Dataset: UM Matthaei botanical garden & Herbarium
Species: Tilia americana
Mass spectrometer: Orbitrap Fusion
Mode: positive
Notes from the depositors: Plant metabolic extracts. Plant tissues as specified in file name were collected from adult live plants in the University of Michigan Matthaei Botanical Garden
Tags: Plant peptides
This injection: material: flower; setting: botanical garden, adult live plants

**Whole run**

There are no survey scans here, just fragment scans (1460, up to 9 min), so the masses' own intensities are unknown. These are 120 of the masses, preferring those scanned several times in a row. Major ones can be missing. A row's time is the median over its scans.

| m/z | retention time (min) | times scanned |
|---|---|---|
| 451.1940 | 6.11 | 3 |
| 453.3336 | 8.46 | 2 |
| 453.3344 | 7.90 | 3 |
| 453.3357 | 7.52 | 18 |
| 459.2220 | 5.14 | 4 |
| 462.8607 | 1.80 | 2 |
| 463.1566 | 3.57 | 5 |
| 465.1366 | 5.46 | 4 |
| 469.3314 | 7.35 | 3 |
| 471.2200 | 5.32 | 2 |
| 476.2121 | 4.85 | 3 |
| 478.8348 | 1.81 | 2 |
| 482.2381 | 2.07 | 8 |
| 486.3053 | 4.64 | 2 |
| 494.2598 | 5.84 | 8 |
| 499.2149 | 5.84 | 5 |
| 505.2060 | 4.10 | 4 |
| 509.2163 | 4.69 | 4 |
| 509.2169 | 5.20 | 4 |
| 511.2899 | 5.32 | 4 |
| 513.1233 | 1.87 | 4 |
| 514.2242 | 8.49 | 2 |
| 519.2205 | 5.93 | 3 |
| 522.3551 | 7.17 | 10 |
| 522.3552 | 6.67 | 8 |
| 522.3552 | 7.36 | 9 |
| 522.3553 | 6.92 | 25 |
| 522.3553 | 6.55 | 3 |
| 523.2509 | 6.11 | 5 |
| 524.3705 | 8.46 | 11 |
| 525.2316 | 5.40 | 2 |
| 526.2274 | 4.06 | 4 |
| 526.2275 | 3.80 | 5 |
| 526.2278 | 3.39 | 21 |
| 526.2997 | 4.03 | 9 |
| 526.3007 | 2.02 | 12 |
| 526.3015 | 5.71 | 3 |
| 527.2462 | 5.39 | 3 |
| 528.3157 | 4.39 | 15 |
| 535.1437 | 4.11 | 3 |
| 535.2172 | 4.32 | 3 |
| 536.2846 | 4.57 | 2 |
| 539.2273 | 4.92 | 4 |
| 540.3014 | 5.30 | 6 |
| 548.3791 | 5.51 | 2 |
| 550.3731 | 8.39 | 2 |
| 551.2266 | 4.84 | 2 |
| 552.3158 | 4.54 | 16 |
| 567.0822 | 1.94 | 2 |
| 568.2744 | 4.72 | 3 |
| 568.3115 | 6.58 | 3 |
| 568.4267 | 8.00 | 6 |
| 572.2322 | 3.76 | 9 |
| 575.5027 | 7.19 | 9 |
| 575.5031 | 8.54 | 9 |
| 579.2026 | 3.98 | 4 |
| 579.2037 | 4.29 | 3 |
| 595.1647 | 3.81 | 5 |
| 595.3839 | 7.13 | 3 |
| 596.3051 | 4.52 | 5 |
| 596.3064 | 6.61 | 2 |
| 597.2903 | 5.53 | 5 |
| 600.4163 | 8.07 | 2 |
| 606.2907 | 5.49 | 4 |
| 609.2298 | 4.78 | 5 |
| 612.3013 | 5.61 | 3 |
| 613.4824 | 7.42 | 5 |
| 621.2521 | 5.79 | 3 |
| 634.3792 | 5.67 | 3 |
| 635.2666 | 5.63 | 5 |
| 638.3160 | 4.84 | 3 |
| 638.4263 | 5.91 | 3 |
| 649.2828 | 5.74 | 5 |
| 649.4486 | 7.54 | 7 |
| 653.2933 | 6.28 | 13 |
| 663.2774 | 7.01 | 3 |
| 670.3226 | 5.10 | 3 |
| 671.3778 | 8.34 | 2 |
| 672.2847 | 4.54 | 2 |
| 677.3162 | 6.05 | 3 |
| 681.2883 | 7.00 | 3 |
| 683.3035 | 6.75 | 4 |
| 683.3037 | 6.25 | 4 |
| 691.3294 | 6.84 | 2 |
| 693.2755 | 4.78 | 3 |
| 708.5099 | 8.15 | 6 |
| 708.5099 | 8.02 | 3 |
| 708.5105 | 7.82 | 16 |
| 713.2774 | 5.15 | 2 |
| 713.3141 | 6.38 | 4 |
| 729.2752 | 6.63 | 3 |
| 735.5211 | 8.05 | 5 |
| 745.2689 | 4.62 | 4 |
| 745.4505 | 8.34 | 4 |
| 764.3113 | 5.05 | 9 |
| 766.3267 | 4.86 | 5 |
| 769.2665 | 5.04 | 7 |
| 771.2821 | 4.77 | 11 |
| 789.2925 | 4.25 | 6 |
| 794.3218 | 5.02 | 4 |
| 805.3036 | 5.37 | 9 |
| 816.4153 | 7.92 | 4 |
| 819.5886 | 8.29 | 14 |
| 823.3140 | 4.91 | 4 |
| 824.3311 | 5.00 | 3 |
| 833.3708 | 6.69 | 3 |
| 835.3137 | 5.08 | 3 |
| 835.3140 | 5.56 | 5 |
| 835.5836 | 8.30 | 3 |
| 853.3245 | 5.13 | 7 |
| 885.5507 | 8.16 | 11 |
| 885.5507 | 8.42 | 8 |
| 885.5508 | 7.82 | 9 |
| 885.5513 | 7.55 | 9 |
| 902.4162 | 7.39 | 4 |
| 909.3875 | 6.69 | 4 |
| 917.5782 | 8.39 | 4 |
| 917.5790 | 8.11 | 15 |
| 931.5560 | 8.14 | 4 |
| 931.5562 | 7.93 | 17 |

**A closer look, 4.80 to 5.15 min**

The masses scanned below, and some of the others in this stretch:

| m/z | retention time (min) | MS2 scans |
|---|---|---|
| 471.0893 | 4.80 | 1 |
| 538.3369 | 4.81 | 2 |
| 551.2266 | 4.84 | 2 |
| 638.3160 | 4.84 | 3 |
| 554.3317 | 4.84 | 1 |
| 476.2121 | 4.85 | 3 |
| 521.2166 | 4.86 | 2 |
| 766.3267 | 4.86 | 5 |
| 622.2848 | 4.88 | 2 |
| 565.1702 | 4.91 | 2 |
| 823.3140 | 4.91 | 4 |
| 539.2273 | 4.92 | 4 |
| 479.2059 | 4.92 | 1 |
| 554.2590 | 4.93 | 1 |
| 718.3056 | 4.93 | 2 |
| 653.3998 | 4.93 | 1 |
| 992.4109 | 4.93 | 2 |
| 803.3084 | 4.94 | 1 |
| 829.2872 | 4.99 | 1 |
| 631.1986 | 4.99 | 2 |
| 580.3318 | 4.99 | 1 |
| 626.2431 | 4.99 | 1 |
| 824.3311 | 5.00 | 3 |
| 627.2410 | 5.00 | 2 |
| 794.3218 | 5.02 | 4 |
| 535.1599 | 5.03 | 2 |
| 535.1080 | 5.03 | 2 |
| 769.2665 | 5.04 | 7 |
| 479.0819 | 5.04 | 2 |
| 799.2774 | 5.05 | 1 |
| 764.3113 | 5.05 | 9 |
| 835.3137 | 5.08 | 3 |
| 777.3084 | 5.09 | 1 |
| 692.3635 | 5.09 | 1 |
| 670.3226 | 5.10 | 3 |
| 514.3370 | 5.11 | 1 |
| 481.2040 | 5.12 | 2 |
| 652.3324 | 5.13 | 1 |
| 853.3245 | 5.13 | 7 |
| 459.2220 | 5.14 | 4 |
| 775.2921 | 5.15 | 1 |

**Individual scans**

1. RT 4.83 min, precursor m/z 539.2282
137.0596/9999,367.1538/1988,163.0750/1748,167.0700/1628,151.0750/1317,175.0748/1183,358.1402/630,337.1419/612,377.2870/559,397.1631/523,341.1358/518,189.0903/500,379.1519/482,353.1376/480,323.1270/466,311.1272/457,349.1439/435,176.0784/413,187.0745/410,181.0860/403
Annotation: C30H35O9+; most likely C30H34O9 as [M+H]+. No structure assigned.
Possible structures for C30H34O9 [M+H]+ (probability): COc1cc(CC(CO)c2cc(CC3COC(=O)C3Cc3ccc(O)c(OC)c3)cc(OC)c2O)ccc1O (in silico) (0.06); Spathulatol, COc1cc(C2Oc3c(OC)cc4c(c3C2CO)C(c2ccc(O)c(OC)c2)C(CO)C(CO)C4)ccc1O (0.05); something else (0.89)
Annotated peaks: 137.0596 C8H9O2+; 151.0750 C9H11O2+; 163.0750 C10H11O2+; 167.0700 C9H11O3+; 175.0748 C11H11O2+; 181.0860 C10H13O3+; 189.0903 C12H13O2+; 311.1272 C19H19O4+; 323.1270 C20H19O4+; 349.1439 C22H21O4+; 353.1376 C21H21O5+; 367.1538 C22H23O5+; 397.1631 C23H25O6+

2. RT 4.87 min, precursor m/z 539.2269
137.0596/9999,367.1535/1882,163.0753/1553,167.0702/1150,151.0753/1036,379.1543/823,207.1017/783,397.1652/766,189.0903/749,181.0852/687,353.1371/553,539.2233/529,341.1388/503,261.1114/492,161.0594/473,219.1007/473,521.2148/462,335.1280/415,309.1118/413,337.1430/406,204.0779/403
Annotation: C30H35O9+; most likely C30H34O9 as [M+H]+. No structure assigned.
Possible structures for C30H34O9 [M+H]+ (probability): COc1cc(CC(CO)c2cc(CC3COC(=O)C3Cc3ccc(O)c(OC)c3)cc(OC)c2O)ccc1O (in silico) (0.06); Spathulatol, COc1cc(C2Oc3c(OC)cc4c(c3C2CO)C(c2ccc(O)c(OC)c2)C(CO)C(CO)C4)ccc1O (0.05); something else (0.89)
Annotated peaks: 137.0596 C8H9O2+; 151.0753 C9H11O2+; 161.0594 C10H9O2+; 163.0753 C10H11O2+; 167.0702 C9H11O3+; 181.0852 C10H13O3+; 189.0903 C12H13O2+; 207.1017 C12H15O3+; 219.1007 C13H15O3+; 261.1114 C15H17O4+; 309.1118 C19H17O4+; 335.1280 C21H19O4+; 337.1430 C21H21O4+; 341.1388 C20H21O5+; 353.1371 C21H21O5+; 367.1535 C22H23O5+; 379.1543 C23H23O5+; 397.1652 C23H25O6+; 521.2148 C30H33O8+; 539.2233 precursor

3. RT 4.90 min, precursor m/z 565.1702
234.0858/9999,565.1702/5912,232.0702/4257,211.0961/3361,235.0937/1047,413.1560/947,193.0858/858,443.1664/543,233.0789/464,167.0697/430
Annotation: C25H34NaO11S+; most likely C25H34O11S as [M+Na]+. No structure assigned.
Annotated peaks: 167.0697 C9H11O3+; 193.0858 C11H13O3+; 211.0961 C11H15O4+; 232.0702 C11H13NaO4+•; 233.0789 C11H14NaO4+; 234.0858 C11H15NaO4+•; 235.0937 C11H16NaO4+; 413.1560 C21H26NaO7+; 443.1664 C22H28NaO8+; 565.1702 precursor

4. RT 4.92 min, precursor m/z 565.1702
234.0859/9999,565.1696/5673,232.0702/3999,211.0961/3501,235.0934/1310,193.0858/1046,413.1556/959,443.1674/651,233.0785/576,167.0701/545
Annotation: C25H34NaO11S+; most likely C25H34O11S as [M+Na]+. No structure assigned.
Annotated peaks: 167.0701 C9H11O3+; 193.0858 C11H13O3+; 211.0961 C11H15O4+; 232.0702 C11H13NaO4+•; 233.0785 C11H14NaO4+; 234.0859 C11H15NaO4+•; 235.0934 C11H16NaO4+; 413.1556 C21H26NaO7+; 443.1674 C22H28NaO8+; 565.1696 precursor

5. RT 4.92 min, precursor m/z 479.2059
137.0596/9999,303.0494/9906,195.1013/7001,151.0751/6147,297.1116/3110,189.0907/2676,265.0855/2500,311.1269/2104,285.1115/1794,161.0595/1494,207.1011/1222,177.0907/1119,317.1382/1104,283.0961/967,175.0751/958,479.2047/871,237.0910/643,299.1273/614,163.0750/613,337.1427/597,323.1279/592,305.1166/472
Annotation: Best ion formula, uncertain: C28H31O7+.
Annotated peaks: 137.0596 C8H9O2+; 151.0751 C9H11O2+; 161.0595 C10H9O2+; 163.0750 C10H11O2+; 175.0751 C11H11O2+; 177.0907 C11H13O2+; 189.0907 C12H13O2+; 195.1013 C11H15O3+; 207.1011 C12H15O3+; 237.0910 C16H13O2+; 265.0855 C17H13O3+; 283.0961 C17H15O4+; 285.1115 C17H17O4+; 297.1116 C18H17O4+; 299.1273 C18H19O4+; 303.0494 C15H11O7+; 305.1166 C20H17O3+; 311.1269 C19H19O4+; 317.1382 C18H21O5+; 323.1279 C20H19O4+; 337.1427 C21H21O4+; 479.2047 precursor

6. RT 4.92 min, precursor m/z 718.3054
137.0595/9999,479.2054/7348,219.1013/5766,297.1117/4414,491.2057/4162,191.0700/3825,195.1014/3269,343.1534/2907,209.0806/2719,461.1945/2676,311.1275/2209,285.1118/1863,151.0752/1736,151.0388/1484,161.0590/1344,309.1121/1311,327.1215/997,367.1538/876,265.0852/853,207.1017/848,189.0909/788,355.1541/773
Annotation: C36H48NO14+; most likely C36H44O14 as [M+NH4]+. No structure assigned.
Annotated peaks: 137.0595 C8H9O2+; 151.0388 C8H7O3+; 151.0752 C9H11O2+; 161.0590 C10H9O2+; 189.0909 C12H13O2+; 191.0700 C11H11O3+; 195.1014 C11H15O3+; 207.1017 C12H15O3+; 209.0806 C11H13O4+; 219.1013 C13H15O3+; 265.0852 C17H13O3+; 285.1118 C17H17O4+; 297.1117 C18H17O4+; 309.1121 C19H17O4+; 311.1275 C19H19O4+; 327.1215 C19H19O5+; 343.1534 C20H23O5+; 355.1541 C21H23O5+; 367.1538 C22H23O5+; 461.1945 C28H29O6+; 479.2054 C28H31O7+; 491.2057 C29H31O7+

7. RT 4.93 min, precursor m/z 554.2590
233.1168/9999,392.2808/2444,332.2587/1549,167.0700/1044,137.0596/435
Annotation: Composition C27H40NO11+; not identified further.
Annotated peaks: 137.0596 C8H9O2+; 167.0700 C9H11O3+; 233.1168 C14H17O3+; 332.2587 C21H34NO2+; 392.2808 C23H38NO4+

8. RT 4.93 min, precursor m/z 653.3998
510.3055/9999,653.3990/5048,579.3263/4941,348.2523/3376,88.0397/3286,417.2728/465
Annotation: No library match. Formula candidates: C34H57N2O10+, score 0.11. Fragments with one fitting formula: 88.0397 C3H6NO2+.

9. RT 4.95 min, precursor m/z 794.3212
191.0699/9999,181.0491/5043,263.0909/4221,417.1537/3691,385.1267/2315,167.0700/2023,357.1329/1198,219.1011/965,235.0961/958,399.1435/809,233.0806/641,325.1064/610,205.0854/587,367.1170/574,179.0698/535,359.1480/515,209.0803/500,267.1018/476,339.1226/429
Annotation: C38H52NO17+; most likely C38H48O17 as [M+NH4]+. No structure assigned. Class: Lignan glycosides.
Annotated peaks: 167.0700 C9H11O3+; 179.0698 C10H11O3+; 181.0491 C9H9O4+; 191.0699 C11H11O3+; 205.0854 C12H13O3+; 209.0803 C11H13O4+; 219.1011 C13H15O3+; 233.0806 C13H13O4+; 235.0961 C13H15O4+; 263.0909 C14H15O5+; 267.1018 C17H15O3+; 325.1064 C19H17O5+; 339.1226 C20H19O5+; 357.1329 C20H21O6+; 359.1480 C20H23O6+; 367.1170 C21H19O6+; 385.1267 C21H21O7+; 399.1435 C22H23O7+; 417.1537 C22H25O8+

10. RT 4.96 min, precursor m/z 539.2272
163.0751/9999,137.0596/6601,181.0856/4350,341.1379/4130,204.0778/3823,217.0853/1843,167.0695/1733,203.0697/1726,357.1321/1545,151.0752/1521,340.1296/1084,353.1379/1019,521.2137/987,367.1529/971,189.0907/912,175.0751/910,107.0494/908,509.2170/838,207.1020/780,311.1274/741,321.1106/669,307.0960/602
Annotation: Composition C30H35O9+; not identified further.
Annotated peaks: 107.0494 C7H7O+; 137.0596 C8H9O2+; 151.0752 C9H11O2+; 163.0751 C10H11O2+; 167.0695 C9H11O3+; 175.0751 C11H11O2+; 181.0856 C10H13O3+; 189.0907 C12H13O2+; 203.0697 C12H11O3+; 204.0778 C12H12O3+•; 207.1020 C12H15O3+; 217.0853 C13H13O3+; 307.0960 C19H15O4+; 311.1274 C19H19O4+; 340.1296 C20H20O5+•; 341.1379 C20H21O5+; 353.1379 C21H21O5+; 357.1321 C20H21O6+; 367.1529 C22H23O5+; 509.2170 C29H33O8+

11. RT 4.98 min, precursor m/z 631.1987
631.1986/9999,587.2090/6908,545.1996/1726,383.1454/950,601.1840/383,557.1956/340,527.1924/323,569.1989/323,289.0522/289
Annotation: C29H36NaO14+; most likely C29H36O14 as [M+Na]+. No structure assigned.
Annotated peaks: 289.0522 C9H14NaO9+; 383.1454 C20H24NaO6+; 527.1924 C28H31O10+; 545.1996 C26H34NaO11+; 569.1989 C28H34NaO11+; 587.2090 C28H36NaO12+; 631.1986 precursor

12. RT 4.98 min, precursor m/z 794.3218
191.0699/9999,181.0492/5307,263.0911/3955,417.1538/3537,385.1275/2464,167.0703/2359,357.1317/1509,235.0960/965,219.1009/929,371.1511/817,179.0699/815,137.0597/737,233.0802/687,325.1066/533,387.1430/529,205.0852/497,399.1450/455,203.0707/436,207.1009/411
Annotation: C38H52NO17+; most likely C38H48O17 as [M+NH4]+. No structure assigned.
Annotated peaks: 137.0597 C8H9O2+; 167.0703 C9H11O3+; 179.0699 C10H11O3+; 181.0492 C9H9O4+; 191.0699 C11H11O3+; 203.0707 C12H11O3+; 205.0852 C12H13O3+; 207.1009 C12H15O3+; 219.1009 C13H15O3+; 233.0802 C13H13O4+; 235.0960 C13H15O4+; 263.0911 C14H15O5+; 325.1066 C19H17O5+; 371.1511 C21H23O6+; 385.1275 C21H21O7+; 387.1430 C21H23O7+; 399.1450 C22H23O7+; 417.1538 C22H25O8+

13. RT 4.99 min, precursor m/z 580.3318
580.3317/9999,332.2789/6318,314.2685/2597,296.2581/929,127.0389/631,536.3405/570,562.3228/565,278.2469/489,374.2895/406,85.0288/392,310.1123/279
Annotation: C27H50NO12+; most likely C27H49NO12 as [M+H]+. No structure assigned. Class: Fatty Acyls.
Annotated peaks: 85.0288 C4H5O2+; 127.0389 C6H7O3+; 278.2469 C18H32NO+; 296.2581 C18H34NO2+; 310.1123 C11H20NO9+; 314.2685 C18H36NO3+; 332.2789 C18H38NO4+; 374.2895 C20H40NO5+; 562.3228 C27H48NO11+; 580.3317 precursor

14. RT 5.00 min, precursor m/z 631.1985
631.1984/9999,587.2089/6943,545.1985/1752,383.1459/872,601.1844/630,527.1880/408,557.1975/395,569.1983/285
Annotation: C29H36NaO14+; most likely C29H36O14 as [M+Na]+. No structure assigned.
Annotated peaks: 383.1459 C20H24NaO6+; 527.1880 C26H32NaO10+; 545.1985 C26H34NaO11+; 557.1975 C27H34NaO11+; 569.1983 C28H34NaO11+; 587.2089 C28H36NaO12+; 631.1984 precursor

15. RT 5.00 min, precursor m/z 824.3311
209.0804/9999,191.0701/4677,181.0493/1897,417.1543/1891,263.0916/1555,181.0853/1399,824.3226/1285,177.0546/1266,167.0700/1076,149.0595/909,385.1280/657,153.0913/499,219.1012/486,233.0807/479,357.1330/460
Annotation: C39H54NO18+; most likely C39H50O18 as [M+NH4]+. No structure assigned.
Possible structures for C39H50O18 [M+NH4]+ (probability): COc1cc(C2OCC3C(c4cc(OC)c(OC(CO)C(O)c5cc(OC)c(OC6OC(CO)C(O)C(O)C6O)c(OC)c5)c(OC)c4)OCC23)cc(OC)c1O (0.09); COc1cc(C(O)C(CO)Oc2c(OC)cc(C3OCC4C(c5cc(OC)c(OC6OC(CO)C(O)C(O)C6O)c(OC)c5)OCC34)cc2OC)cc(OC)c1O (0.07); something else (0.84)
Annotated peaks: 149.0595 C9H9O2+; 153.0913 C9H13O2+; 167.0700 C9H11O3+; 177.0546 C10H9O3+; 181.0493 C9H9O4+; 181.0853 C10H13O3+; 191.0701 C11H11O3+; 209.0804 C11H13O4+; 219.1012 C13H15O3+; 233.0807 C13H13O4+; 263.0916 C14H15O5+; 357.1330 C20H21O6+; 385.1280 C21H21O7+; 417.1543 C22H25O8+

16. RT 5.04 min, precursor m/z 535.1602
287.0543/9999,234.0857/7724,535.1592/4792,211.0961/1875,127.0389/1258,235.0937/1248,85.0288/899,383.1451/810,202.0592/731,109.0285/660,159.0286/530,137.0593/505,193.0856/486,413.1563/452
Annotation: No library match. No formula scored well. Fragments with one fitting formula: 109.0285 C6H5O2+, 85.0288 C4H5O2+.

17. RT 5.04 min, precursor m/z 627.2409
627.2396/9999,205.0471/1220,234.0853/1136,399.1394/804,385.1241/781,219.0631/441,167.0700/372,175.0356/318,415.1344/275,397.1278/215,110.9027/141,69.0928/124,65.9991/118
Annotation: Tentatively COc1cc(C(O)C(CO)Oc2ccc(C(O)C(CO)Oc3c(OC)cc(CCCO)cc3OC)cc2OC)ccc1O or a related isomer (C31H40O12, [M+Na]+).
Possible structures for C31H40O12 [M+Na]+ (probability): COc1cc(C(O)C(CO)Oc2ccc(C(O)C(CO)Oc3c(OC)cc(CCCO)cc3OC)cc2OC)ccc1O (0.41); something else (0.59)
Annotated peaks: 167.0700 C9H11O3+; 205.0471 C9H10NaO4+; 219.0631 C10H12NaO4+; 234.0853 C11H15NaO4+•; 385.1241 C19H22NaO7+; 627.2396 precursor

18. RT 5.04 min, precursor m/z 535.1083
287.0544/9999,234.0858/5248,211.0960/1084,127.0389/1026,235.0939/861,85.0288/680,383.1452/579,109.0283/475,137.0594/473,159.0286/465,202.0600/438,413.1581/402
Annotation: Composition C24H23O14+; not identified further.
Annotated peaks: 85.0288 C4H5O2+; 109.0283 C6H5O2+; 127.0389 C6H7O3+; 137.0594 C8H9O2+; 159.0286 C6H7O5+; 211.0960 C11H15O4+; 287.0544 C15H11O6+

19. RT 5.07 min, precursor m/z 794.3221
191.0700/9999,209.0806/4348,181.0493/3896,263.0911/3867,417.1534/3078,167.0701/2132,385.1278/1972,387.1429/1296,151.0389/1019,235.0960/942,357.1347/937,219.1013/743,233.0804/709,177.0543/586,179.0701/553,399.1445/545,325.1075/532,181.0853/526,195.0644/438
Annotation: C38H52NO17+; most likely C38H48O17 as [M+NH4]+. No structure assigned.
Annotated peaks: 151.0389 C8H7O3+; 167.0701 C9H11O3+; 177.0543 C10H9O3+; 179.0701 C10H11O3+; 181.0493 C9H9O4+; 181.0853 C10H13O3+; 191.0700 C11H11O3+; 195.0644 C10H11O4+; 209.0806 C11H13O4+; 219.1013 C13H15O3+; 233.0804 C13H13O4+; 235.0960 C13H15O4+; 263.0911 C14H15O5+; 325.1075 C19H17O5+; 357.1347 C20H21O6+; 385.1278 C21H21O7+; 387.1429 C21H23O7+; 399.1445 C22H23O7+; 417.1534 C22H25O8+

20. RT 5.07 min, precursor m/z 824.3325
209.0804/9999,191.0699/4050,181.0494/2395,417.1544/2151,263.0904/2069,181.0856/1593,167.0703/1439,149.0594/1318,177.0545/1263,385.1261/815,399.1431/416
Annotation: C39H54NO18+; most likely C39H50O18 as [M+NH4]+. No structure assigned.
Possible structures for C39H50O18 [M+NH4]+ (probability): COc1cc(C2OCC3C(c4cc(OC)c(OC(CO)C(O)c5cc(OC)c(OC6OC(CO)C(O)C(O)C6O)c(OC)c5)c(OC)c4)OCC23)cc(OC)c1O (0.09); COc1cc(C(O)C(CO)Oc2c(OC)cc(C3OCC4C(c5cc(OC)c(OC6OC(CO)C(O)C(O)C6O)c(OC)c5)OCC34)cc2OC)cc(OC)c1O (0.07); something else (0.84)
Annotated peaks: 149.0594 C9H9O2+; 167.0703 C9H11O3+; 177.0545 C10H9O3+; 181.0494 C9H9O4+; 181.0856 C10H13O3+; 191.0699 C11H11O3+; 209.0804 C11H13O4+; 263.0904 C14H15O5+; 399.1431 C22H23O7+; 417.1544 C22H25O8+

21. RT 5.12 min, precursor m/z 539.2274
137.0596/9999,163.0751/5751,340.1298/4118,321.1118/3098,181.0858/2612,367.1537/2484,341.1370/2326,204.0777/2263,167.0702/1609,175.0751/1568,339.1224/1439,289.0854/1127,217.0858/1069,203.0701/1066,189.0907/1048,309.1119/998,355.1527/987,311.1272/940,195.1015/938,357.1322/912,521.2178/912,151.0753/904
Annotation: Composition C30H35O9+; not identified further.
Annotated peaks: 137.0596 C8H9O2+; 151.0753 C9H11O2+; 163.0751 C10H11O2+; 167.0702 C9H11O3+; 175.0751 C11H11O2+; 181.0858 C10H13O3+; 189.0907 C12H13O2+; 195.1015 C11H15O3+; 203.0701 C12H11O3+; 204.0777 C12H12O3+•; 217.0858 C13H13O3+; 289.0854 C19H13O3+; 309.1119 C19H17O4+; 311.1272 C19H19O4+; 321.1118 C20H17O4+; 339.1224 C20H19O5+; 340.1298 C20H20O5+•; 341.1370 C20H21O5+; 355.1527 C21H23O5+; 357.1322 C20H21O6+; 367.1537 C22H23O5+; 521.2178 C30H33O8+

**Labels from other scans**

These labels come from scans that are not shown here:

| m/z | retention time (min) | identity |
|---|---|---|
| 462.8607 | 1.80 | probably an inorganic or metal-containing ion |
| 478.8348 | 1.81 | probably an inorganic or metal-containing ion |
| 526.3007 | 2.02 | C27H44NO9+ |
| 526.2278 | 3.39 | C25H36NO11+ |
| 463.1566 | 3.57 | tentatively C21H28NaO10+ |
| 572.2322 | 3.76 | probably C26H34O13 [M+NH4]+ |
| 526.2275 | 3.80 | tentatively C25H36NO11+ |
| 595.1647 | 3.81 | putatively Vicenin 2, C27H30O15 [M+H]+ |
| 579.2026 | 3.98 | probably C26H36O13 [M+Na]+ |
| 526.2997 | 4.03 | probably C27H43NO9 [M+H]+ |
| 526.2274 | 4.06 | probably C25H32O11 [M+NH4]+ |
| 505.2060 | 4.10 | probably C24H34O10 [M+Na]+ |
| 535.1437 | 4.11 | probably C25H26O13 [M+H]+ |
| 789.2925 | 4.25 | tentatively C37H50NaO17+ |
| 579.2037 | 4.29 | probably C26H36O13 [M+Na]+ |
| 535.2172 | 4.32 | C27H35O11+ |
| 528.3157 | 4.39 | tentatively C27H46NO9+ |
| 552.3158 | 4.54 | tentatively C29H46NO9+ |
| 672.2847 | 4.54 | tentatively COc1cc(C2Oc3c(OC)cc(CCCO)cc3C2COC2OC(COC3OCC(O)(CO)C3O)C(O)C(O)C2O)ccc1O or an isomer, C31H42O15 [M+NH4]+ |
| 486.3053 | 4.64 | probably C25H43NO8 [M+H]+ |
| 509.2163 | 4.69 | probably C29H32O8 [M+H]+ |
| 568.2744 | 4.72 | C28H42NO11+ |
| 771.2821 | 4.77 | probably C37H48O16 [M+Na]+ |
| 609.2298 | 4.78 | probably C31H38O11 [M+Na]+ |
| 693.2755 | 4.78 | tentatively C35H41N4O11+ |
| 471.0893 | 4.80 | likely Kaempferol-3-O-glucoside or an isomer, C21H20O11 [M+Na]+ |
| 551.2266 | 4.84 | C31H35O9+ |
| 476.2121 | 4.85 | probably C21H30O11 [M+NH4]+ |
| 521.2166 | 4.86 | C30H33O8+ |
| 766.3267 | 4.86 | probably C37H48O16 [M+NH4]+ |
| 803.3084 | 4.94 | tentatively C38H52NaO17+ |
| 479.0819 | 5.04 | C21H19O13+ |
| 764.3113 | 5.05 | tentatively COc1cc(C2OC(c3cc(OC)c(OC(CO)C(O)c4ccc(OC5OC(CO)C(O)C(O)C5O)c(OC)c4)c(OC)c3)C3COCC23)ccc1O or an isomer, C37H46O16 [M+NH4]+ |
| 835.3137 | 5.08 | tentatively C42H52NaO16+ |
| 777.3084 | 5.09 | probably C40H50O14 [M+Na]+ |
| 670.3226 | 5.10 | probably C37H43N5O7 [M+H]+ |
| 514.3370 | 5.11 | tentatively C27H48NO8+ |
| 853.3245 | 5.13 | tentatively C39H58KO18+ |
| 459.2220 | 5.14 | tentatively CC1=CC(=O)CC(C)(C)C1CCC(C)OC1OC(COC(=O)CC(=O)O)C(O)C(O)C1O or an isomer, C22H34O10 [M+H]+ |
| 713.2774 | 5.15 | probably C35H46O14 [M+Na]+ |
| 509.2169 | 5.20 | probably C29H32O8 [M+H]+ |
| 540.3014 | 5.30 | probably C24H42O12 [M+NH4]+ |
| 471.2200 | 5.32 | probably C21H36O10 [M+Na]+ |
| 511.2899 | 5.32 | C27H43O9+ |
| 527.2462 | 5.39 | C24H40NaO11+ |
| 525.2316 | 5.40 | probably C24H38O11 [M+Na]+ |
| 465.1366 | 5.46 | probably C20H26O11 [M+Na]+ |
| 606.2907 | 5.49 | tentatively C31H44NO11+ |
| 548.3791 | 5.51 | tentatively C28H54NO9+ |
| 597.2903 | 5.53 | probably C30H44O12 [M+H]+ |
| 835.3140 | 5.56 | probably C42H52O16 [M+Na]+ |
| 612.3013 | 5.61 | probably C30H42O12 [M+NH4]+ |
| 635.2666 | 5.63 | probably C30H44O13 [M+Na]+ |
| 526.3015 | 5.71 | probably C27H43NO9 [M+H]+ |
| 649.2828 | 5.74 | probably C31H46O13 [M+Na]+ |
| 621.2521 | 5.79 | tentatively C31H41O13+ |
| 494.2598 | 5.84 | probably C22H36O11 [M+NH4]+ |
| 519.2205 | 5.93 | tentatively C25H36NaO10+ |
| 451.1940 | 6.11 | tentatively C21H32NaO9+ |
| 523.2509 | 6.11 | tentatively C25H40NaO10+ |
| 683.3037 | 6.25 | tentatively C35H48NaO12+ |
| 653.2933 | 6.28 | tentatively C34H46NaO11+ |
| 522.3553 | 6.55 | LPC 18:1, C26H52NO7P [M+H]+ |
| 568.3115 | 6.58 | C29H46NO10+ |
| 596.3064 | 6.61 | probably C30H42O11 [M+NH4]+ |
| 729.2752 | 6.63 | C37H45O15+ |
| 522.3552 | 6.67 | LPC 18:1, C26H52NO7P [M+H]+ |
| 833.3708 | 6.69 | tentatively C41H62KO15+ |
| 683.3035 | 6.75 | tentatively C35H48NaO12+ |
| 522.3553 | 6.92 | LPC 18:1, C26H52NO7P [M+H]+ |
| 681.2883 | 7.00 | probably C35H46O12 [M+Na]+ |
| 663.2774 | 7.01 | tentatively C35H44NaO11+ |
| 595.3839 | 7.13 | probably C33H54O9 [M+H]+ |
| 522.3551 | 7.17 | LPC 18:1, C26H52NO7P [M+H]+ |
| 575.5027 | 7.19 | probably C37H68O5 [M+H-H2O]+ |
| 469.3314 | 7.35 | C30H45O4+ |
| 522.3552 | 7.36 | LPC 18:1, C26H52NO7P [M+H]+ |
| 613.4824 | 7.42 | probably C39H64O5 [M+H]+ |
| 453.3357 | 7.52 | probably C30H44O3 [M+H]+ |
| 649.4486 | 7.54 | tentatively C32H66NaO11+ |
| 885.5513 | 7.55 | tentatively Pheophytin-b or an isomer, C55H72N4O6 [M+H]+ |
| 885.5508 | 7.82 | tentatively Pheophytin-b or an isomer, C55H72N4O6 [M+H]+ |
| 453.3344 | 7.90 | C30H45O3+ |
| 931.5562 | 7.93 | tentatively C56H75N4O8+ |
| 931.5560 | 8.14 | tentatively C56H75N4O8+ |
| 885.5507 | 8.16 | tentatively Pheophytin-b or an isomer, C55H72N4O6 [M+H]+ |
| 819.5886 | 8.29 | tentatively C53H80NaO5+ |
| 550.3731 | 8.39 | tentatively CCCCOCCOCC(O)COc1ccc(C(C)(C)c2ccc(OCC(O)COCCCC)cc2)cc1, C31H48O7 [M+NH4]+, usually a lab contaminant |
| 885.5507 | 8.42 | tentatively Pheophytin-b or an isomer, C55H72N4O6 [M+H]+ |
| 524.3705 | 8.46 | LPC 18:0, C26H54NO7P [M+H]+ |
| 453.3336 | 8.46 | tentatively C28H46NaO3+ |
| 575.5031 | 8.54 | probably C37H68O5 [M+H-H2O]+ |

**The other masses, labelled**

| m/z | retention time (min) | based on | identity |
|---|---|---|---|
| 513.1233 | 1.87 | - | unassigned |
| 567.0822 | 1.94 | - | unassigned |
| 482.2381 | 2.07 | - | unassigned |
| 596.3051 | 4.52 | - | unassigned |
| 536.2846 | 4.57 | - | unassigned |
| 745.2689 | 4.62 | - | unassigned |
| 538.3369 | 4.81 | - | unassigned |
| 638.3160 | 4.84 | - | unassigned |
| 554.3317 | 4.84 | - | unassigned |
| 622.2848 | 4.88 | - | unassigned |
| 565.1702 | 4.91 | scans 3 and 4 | probably C25H34O11S [M+Na]+ |
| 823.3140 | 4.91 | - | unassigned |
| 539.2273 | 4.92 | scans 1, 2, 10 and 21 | probably C30H34O9 [M+H]+ |
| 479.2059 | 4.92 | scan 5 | tentatively C28H31O7+ |
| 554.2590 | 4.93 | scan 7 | C27H40NO11+ |
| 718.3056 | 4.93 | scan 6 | probably C36H44O14 [M+NH4]+ |
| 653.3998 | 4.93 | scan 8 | unassigned |
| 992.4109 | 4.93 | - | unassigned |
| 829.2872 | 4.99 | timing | probably [M+Na]+ of the molecule that gives 824.3311 (C39H50O18) |
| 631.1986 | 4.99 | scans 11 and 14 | probably C29H36O14 [M+Na]+ |
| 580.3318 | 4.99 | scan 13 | probably C27H49NO12 [M+H]+ |
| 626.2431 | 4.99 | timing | probably [M+NH4]+ of the molecule that gives 631.1986 (C29H36O14) |
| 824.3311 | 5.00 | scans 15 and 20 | probably C39H50O18 [M+NH4]+ |
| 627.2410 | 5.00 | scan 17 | tentatively COc1cc(C(O)C(CO)Oc2ccc(C(O)C(CO)Oc3c(OC)cc(CCCO)cc3OC)cc2OC)ccc1O or an isomer, C31H40O12 [M+Na]+ |
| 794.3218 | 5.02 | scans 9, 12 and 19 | probably C38H48O17 [M+NH4]+ |
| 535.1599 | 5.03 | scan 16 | unassigned |
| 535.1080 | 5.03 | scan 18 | C24H23O14+ |
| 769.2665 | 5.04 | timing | probably [M+Na]+ of the molecule that gives 764.3113 (C37H46O16) |
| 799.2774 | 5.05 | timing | probably [M+Na]+ of the molecule that gives 794.3218 (C38H48O17) |
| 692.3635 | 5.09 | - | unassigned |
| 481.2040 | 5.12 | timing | probably [M+Na]+ of the molecule that gives 459.2220 (C22H34O10) |
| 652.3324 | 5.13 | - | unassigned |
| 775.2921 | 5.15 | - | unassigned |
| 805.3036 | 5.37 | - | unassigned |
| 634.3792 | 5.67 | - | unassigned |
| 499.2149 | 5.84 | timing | probably [M+Na]+ of the molecule that gives 494.2598 (C22H36O11) |
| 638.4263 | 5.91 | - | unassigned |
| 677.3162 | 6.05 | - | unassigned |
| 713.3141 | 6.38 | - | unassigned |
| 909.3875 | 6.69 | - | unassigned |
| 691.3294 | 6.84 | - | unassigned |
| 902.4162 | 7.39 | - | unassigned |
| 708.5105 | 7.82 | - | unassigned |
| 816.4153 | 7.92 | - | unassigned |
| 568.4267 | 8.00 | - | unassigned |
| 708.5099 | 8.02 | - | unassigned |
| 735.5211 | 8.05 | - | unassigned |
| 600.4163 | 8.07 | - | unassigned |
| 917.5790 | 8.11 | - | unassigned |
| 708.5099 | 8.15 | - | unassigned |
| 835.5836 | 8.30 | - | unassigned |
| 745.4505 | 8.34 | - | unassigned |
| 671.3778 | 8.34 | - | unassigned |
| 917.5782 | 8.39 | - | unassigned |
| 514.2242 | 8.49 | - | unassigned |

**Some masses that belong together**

- At 4.99 min, 2 masses probably come from one molecule, C29H36O14: 631.1986 [M+Na]+ and 626.2431 [M+NH4]+.
- At 5.00 min, 2 masses probably come from one molecule, C39H50O18: 824.3311 [M+NH4]+ and 829.2872 [M+Na]+.
- At 5.02 min, 2 masses probably come from one molecule, C38H48O17: 794.3218 [M+NH4]+ and 799.2774 [M+Na]+.
- At 5.05 min, 2 masses probably come from one molecule, tentatively COc1cc(C2OC(c3cc(OC)c(OC(CO)C(O)c4ccc(OC5OC(CO)C(O)C(O)C5O)c(OC)c4)c(OC)c3)C3COCC23)ccc1O or an isomer (C37H46O16): 764.3113 [M+NH4]+ and 769.2665 [M+Na]+.
- At 5.14 min, 2 masses probably come from one molecule, tentatively CC1=CC(=O)CC(C)(C)C1CCC(C)OC1OC(COC(=O)CC(=O)O)C(O)C(O)C1O or an isomer (C22H34O10): 459.2220 [M+H]+ and 481.2040 [M+Na]+.
- At 5.84 min, 2 masses probably come from one molecule, C22H36O11: 494.2598 [M+NH4]+ and 499.2149 [M+Na]+.